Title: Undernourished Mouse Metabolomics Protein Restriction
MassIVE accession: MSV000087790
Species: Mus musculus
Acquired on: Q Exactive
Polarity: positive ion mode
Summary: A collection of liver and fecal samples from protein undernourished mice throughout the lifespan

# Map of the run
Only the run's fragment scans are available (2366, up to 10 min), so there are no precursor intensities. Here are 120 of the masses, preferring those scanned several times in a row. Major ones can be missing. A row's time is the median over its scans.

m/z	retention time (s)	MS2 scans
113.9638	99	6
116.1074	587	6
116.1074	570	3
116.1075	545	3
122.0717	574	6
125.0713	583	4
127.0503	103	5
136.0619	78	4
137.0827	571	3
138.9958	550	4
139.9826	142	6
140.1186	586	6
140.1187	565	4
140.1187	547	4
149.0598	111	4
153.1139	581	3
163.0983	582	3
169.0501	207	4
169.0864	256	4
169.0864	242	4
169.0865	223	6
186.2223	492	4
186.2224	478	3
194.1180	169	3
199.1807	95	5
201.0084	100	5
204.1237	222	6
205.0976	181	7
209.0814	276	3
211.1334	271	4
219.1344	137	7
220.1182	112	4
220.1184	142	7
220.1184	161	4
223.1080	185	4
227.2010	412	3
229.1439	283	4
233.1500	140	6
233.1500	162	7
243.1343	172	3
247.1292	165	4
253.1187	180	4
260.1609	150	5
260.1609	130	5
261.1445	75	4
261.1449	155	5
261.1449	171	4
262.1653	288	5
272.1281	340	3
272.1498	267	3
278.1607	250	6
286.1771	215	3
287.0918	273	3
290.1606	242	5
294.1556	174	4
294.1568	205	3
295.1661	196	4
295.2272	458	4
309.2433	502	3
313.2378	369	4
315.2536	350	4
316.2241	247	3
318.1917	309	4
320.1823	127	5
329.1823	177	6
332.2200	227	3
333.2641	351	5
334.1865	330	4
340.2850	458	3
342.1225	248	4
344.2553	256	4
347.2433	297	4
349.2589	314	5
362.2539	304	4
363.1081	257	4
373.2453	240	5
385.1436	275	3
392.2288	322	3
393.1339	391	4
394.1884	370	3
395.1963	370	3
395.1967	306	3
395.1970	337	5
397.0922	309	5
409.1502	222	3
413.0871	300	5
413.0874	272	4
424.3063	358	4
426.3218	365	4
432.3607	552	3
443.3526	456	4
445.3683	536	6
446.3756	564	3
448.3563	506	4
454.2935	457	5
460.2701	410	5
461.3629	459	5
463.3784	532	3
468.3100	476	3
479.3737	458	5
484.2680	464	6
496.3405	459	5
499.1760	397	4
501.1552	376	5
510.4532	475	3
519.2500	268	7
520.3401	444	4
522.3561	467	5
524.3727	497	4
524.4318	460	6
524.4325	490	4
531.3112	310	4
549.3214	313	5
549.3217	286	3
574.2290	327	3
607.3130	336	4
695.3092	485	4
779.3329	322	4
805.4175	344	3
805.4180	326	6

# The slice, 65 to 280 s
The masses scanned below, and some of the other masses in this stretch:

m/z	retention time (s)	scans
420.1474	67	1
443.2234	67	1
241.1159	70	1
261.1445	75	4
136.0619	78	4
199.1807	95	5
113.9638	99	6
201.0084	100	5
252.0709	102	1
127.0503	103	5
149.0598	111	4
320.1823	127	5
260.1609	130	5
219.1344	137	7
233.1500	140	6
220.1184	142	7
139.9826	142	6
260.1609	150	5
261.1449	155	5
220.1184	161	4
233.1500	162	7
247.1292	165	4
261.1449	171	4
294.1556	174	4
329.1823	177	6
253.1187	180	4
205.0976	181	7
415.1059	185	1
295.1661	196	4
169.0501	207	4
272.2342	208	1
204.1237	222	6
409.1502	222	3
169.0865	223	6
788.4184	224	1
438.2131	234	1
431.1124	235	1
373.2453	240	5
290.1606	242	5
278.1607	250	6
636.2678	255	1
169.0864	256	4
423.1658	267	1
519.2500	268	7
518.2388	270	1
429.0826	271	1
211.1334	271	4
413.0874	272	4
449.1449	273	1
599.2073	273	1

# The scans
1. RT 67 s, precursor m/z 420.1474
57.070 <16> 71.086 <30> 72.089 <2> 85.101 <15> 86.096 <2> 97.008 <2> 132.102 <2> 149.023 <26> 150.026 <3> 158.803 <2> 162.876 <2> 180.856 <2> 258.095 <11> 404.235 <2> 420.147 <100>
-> [M+Na]+ of C15H27NO11; a weak lead is COC1C(O)C(CO)OC(OC2C(O)C(CO)OC(O)C2NC(C)=O)C1O or something close to it. (p = 0.50). Likely class: Organooxygen compounds. This ion alone may not settle the call.
Peak assignments: 420.147 C15H27NNaO11+ (precursor); 258.095 C9H17NNaO6+; 149.023 C8H5O3+; 132.102 C6H14NO2+; 86.096 C5H12N+; 85.101 C6H13+; 71.086 C5H11+; 57.070 C4H9+

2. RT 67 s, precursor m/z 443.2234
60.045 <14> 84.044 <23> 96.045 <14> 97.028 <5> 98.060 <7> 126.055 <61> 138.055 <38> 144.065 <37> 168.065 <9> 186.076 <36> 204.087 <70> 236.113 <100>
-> By mass alone: 168.065 C8H10NO3+, 144.065 C6H10NO3+, 138.055 C7H8NO2+, 126.055 C6H8NO2+, 98.060 C5H8NO+, 96.045 C5H6NO+, 84.044 C4H6NO+, 60.045 C2H6NO+. Tentative formulas, best first: C17H35N2O11+, score 0.19.

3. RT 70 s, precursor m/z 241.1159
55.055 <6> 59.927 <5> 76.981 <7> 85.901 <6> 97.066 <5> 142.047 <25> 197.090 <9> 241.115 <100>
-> Likely formula C9H18N2O4 ([M+Na]+, ion C9H18N2NaO4+). This scan alone may not settle the call. (p = 0.72).
Peak assignments: 241.115 C9H18N2NaO4+ (precursor); 197.090 C7H14N2NaO3+ (C2H4O lost); 142.047 C4H9NNaO3+ (C5H9NO lost); 97.066 C6H9O+; 55.055 C4H7+

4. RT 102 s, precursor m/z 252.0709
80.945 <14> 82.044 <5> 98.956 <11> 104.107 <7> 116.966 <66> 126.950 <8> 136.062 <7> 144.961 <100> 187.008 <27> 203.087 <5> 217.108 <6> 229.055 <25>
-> By mass alone: 136.062 C5H6N5+.

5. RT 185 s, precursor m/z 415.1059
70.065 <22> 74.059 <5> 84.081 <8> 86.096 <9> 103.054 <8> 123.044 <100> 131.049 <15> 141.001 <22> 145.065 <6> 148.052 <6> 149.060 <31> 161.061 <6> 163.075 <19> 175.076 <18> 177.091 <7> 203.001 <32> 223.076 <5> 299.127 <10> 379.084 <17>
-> Precursor loses 2 H2O to 379.084. By mass alone: 123.044 C7H7O2+, 103.054 C8H7+, 86.096 C5H12N+, 84.081 C5H10N+, 70.065 C4H8N+. Tentative formulas, best first: C21H20ClN2O5+, score 0.11.

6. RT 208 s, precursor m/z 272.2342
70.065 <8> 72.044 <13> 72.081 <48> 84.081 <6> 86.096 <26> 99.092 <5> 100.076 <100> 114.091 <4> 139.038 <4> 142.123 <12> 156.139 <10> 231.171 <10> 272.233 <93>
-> Likely formula C14H29N3O2 ([M+H]+, ion C14H30N3O2+). (p = 0.80).
Peak assignments: 272.233 C14H30N3O2+ (precursor); 156.139 C9H18NO+; 142.123 C8H16NO+; 114.091 C6H12NO+; 100.076 C5H10NO+; 99.092 C5H11N2+; 86.096 C5H12N+; 84.081 C5H10N+; 72.081 C4H10N+; 72.044 C3H6NO+; 70.065 C4H8N+
Structure candidates for C14H29N3O2 [M+H]+, most likely first: CCCCC(=O)NCCCCNCCCNC(C)=O (in silico) 0.16; CCCCC(=O)NCCCNCCCCNC(C)=O (in silico) 0.05; other 0.79

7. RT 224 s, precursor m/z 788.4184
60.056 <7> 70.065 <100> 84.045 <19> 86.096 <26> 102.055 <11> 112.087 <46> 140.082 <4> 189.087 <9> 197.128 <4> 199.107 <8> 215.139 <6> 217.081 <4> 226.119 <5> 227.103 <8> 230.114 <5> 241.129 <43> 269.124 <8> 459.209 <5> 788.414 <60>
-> Likely formula C33H57N9O13 ([M+H]+, ion C33H58N9O13+). (p = 0.80).
Peak assignments: 788.414 C33H58N9O13+ (precursor); 269.124 C11H17N4O4+; 241.129 C10H17N4O3+; 230.114 C9H16N3O4+; 227.103 C10H15N2O4+; 226.119 C10H16N3O3+; 217.081 C8H13N2O5+; 215.139 C10H19N2O3+; 199.107 C9H15N2O3+; 197.128 C10H17N2O2+; 189.087 C7H13N2O4+; 140.082 C6H10N3O+; 112.087 C5H10N3+; 102.055 C4H8NO2+; 86.096 C5H12N+; 84.045 C4H6NO+; 70.065 C4H8N+

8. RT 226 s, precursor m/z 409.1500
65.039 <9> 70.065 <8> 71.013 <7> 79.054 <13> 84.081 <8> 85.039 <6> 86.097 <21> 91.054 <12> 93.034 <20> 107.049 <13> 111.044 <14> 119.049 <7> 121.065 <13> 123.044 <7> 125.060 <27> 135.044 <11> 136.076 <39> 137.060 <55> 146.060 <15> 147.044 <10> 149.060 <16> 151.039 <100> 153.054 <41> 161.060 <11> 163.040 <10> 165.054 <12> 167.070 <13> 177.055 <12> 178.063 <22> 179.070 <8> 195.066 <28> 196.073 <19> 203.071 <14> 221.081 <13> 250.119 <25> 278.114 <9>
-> By mass alone: 153.054 C8H9O3+, 136.076 C8H10NO+, 125.060 C7H9O2+, 123.044 C7H7O2+, 121.065 C8H9O+, 111.044 C6H7O2+, 107.049 C7H7O+, 93.034 C6H5O+, 91.054 C7H7+, 86.097 C5H12N+, 85.039 C3H5N2O+, 84.081 C5H10N+, 79.054 C6H7+, 71.013 C3H3O2+, 70.065 C4H8N+, 65.039 C5H5+.

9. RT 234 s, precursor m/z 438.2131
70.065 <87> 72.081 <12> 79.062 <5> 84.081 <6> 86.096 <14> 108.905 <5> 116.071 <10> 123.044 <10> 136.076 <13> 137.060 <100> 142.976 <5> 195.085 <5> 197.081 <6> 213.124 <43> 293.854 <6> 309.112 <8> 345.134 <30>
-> Tentative composition C21H29N5NaO4+. This ion alone may not settle the call. (p = 0.63).
Peak assignments: 213.124 C10H17N2O3+; 195.085 C6H12N4NaO2+; 137.060 C8H9O2+; 136.076 C8H10NO+; 123.044 C7H7O2+; 116.071 C5H10NO2+; 86.096 C5H12N+; 84.081 C5H10N+; 72.081 C4H10N+; 70.065 C4H8N+

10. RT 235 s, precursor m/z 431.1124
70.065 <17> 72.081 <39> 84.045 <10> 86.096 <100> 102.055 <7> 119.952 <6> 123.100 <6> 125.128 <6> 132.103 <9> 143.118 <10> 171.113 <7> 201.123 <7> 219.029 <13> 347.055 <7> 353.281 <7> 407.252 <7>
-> Tentative formulas, best first: C17H23N2O9S+, score 0.73. If right, neutral C17H22N2O9S, [M+H]+. Assuming C17H23N2O9S+: fragments: 347.055 C12H15N2O8S+, 201.123 C9H17N2O3+, 171.113 C8H15N2O2+, 143.118 C7H15N2O+, 132.103 C6H14NO2+, 102.055 C4H8NO2+, 86.096 C5H12N+, 84.045 C4H6NO+, 72.081 C4H10N+, 70.065 C4H8N+.

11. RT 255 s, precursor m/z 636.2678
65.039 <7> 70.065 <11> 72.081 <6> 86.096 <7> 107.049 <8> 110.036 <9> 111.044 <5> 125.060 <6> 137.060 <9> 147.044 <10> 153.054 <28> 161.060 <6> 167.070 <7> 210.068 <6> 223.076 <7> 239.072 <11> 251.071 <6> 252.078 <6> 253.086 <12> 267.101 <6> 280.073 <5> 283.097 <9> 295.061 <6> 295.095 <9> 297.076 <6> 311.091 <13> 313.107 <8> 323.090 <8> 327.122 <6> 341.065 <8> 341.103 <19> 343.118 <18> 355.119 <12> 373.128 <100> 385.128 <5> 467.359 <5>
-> By mass alone: 137.060 C8H9O2+, 125.060 C7H9O2+, 107.049 C7H7O+, 86.096 C5H12N+, 72.081 C4H10N+, 70.065 C4H8N+, 65.039 C5H5+.

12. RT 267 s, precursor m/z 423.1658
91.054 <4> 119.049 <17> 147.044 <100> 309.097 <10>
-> Likely formula C21H26O9 ([M+H]+, ion C21H27O9+). (p = 0.80).
Peak assignments: 309.097 C15H17O7+; 147.044 C9H7O2+; 119.049 C8H7O+; 91.054 C7H7+
Structure candidates for C21H26O9 [M+H]+, most likely first: O=C(C=Cc1ccc(O)cc1)OC1C(CO)OC(OC2CC=CCC2O)C(O)C1O (in silico) 0.05; O=C(C=Cc1ccc(O)cc1)OC1C(OC2CC=CCC2O)OC(CO)C(O)C1O 0.04; O=C(C=Cc1ccc(O)cc1)OC1C(O)C(CO)OC(OC2CC=CCC2O)C1O (in silico) 0.03; other 0.88

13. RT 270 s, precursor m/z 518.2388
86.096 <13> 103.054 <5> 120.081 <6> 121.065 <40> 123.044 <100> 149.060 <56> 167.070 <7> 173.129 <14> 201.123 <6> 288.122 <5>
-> By mass alone: 173.129 C8H17N2O2+, 123.044 C7H7O2+, 121.065 C8H9O+, 120.081 C8H10N+, 103.054 C8H7+, 86.096 C5H12N+.

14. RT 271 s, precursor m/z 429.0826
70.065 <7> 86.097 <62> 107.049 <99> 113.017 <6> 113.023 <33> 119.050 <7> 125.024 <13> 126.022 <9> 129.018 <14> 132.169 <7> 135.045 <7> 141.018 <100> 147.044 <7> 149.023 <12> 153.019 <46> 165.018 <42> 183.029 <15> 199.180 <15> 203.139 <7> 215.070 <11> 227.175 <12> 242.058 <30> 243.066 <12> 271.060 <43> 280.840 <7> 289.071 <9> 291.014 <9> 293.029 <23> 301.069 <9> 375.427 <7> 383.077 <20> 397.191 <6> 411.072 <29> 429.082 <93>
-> Precursor loses H2O to 411.072, CH2O2 to 383.077. By mass alone: 141.018 C6H5O4+, 129.018 C5H5O4+, 125.024 C6H5O3+, 113.023 C5H5O3+, 107.049 C7H7O+, 86.097 C5H12N+, 70.065 C4H8N+. Tentative formulas, best first: C14H23ClN2O9P+, score 0.18.

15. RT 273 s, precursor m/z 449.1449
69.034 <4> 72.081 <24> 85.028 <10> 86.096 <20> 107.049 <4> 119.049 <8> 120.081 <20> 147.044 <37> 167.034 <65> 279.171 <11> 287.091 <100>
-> Precursor loses C6H10O5 to 287.091. By mass alone: 120.081 C8H10N+, 86.096 C5H12N+, 85.028 C4H5O2+, 72.081 C4H10N+.

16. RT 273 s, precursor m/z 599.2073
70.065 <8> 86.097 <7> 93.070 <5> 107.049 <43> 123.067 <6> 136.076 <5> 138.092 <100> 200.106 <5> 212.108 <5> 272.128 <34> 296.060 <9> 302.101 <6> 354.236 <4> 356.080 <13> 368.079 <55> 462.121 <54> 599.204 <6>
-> By mass alone: 138.092 C8H12NO+, 107.049 C7H7O+, 86.097 C5H12N+, 70.065 C4H8N+. Tentative formulas, best first: C30H35N2O9S+, score 0.17.

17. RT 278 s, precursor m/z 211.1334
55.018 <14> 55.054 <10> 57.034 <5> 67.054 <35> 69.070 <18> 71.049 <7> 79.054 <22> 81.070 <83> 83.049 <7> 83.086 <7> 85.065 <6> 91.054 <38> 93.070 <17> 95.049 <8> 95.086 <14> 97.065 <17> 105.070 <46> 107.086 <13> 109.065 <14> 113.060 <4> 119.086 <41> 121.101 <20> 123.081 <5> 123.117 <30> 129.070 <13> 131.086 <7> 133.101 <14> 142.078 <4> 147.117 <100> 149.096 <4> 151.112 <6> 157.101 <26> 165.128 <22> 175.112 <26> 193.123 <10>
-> Ion formula C12H19O3+; adduct and structure open. Possibly formed in the source. (p = 1.00).
Peak assignments: 193.123 C12H17O2+ (H2O lost); 175.112 C12H15O+ (2 H2O lost); 165.128 C11H17O+ (CH2O2 lost); 157.101 C12H13+ (3 H2O lost); 151.112 C10H15O+ (C2H4O2 lost); 149.096 C10H13O+ (C2H6O2 lost); 147.117 C11H15+ (CH2O2 + H2O lost); 133.101 C10H13+ (C2H6O3 lost); 131.086 C10H11+; 129.070 C10H9+; 123.117 C9H15+ (C3H4O3 lost); 123.081 C8H11O+ (C4H8O2 lost); 121.101 C9H13+ (C3H6O3 lost); 119.086 C9H11+ (C3H8O3 lost); 113.060 C6H9O2+ (C6H10O lost); 109.065 C7H9O+; 107.086 C8H11+; 105.070 C8H9+; 97.065 C6H9O+; 95.086 C7H11+; 95.049 C6H7O+; 93.070 C7H9+; 91.054 C7H7+; 85.065 C5H9O+; 83.086 C6H11+; 83.049 C5H7O+; 81.070 C6H9+; 79.054 C6H7+; 71.049 C4H7O+; 69.070 C5H9+; 67.054 C5H7+; 57.034 C3H5O+; 55.054 C4H7+; 55.018 C3H3O+

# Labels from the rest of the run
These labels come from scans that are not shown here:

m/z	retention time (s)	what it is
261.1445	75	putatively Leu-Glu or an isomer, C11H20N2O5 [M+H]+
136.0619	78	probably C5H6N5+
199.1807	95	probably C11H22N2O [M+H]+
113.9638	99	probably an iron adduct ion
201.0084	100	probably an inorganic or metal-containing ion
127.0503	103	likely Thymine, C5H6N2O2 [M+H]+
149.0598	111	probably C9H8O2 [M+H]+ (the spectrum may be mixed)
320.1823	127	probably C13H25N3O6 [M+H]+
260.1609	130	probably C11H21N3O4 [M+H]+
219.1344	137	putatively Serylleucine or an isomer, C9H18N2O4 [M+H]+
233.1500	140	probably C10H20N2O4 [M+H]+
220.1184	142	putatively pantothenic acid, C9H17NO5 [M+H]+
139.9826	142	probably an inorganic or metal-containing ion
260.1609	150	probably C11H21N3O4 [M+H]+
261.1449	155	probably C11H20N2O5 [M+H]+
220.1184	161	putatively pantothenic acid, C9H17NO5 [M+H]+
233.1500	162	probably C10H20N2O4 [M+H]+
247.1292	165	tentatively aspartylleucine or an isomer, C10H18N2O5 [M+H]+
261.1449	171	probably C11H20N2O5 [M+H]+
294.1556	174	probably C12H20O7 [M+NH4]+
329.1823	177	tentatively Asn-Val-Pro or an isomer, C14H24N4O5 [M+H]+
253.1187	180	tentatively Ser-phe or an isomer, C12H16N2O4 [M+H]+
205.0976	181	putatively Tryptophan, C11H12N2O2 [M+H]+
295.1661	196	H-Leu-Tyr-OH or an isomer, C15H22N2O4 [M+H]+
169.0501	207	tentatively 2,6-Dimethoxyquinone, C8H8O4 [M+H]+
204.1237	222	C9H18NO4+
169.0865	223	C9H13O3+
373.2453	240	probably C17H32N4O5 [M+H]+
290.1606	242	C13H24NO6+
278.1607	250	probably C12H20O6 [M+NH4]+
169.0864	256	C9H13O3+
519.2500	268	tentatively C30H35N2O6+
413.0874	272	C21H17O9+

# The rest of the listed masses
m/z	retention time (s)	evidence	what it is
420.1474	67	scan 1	tentatively COC1C(O)C(CO)OC(OC2C(O)C(CO)OC(O)C2NC(C)=O)C1O or an isomer, C15H27NO11 [M+Na]+
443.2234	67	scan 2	unknown
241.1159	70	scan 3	probably C9H18N2O4 [M+Na]+
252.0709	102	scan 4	unknown
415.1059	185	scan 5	unknown
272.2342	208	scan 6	probably C14H29N3O2 [M+H]+
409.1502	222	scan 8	unknown
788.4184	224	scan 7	probably C33H57N9O13 [M+H]+
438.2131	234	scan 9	tentatively C21H29N5NaO4+
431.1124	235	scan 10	unknown
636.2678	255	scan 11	unknown
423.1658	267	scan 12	probably C21H26O9 [M+H]+
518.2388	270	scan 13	unknown
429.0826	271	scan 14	unknown
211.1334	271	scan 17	C12H19O3+
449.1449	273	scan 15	unknown
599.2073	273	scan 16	unknown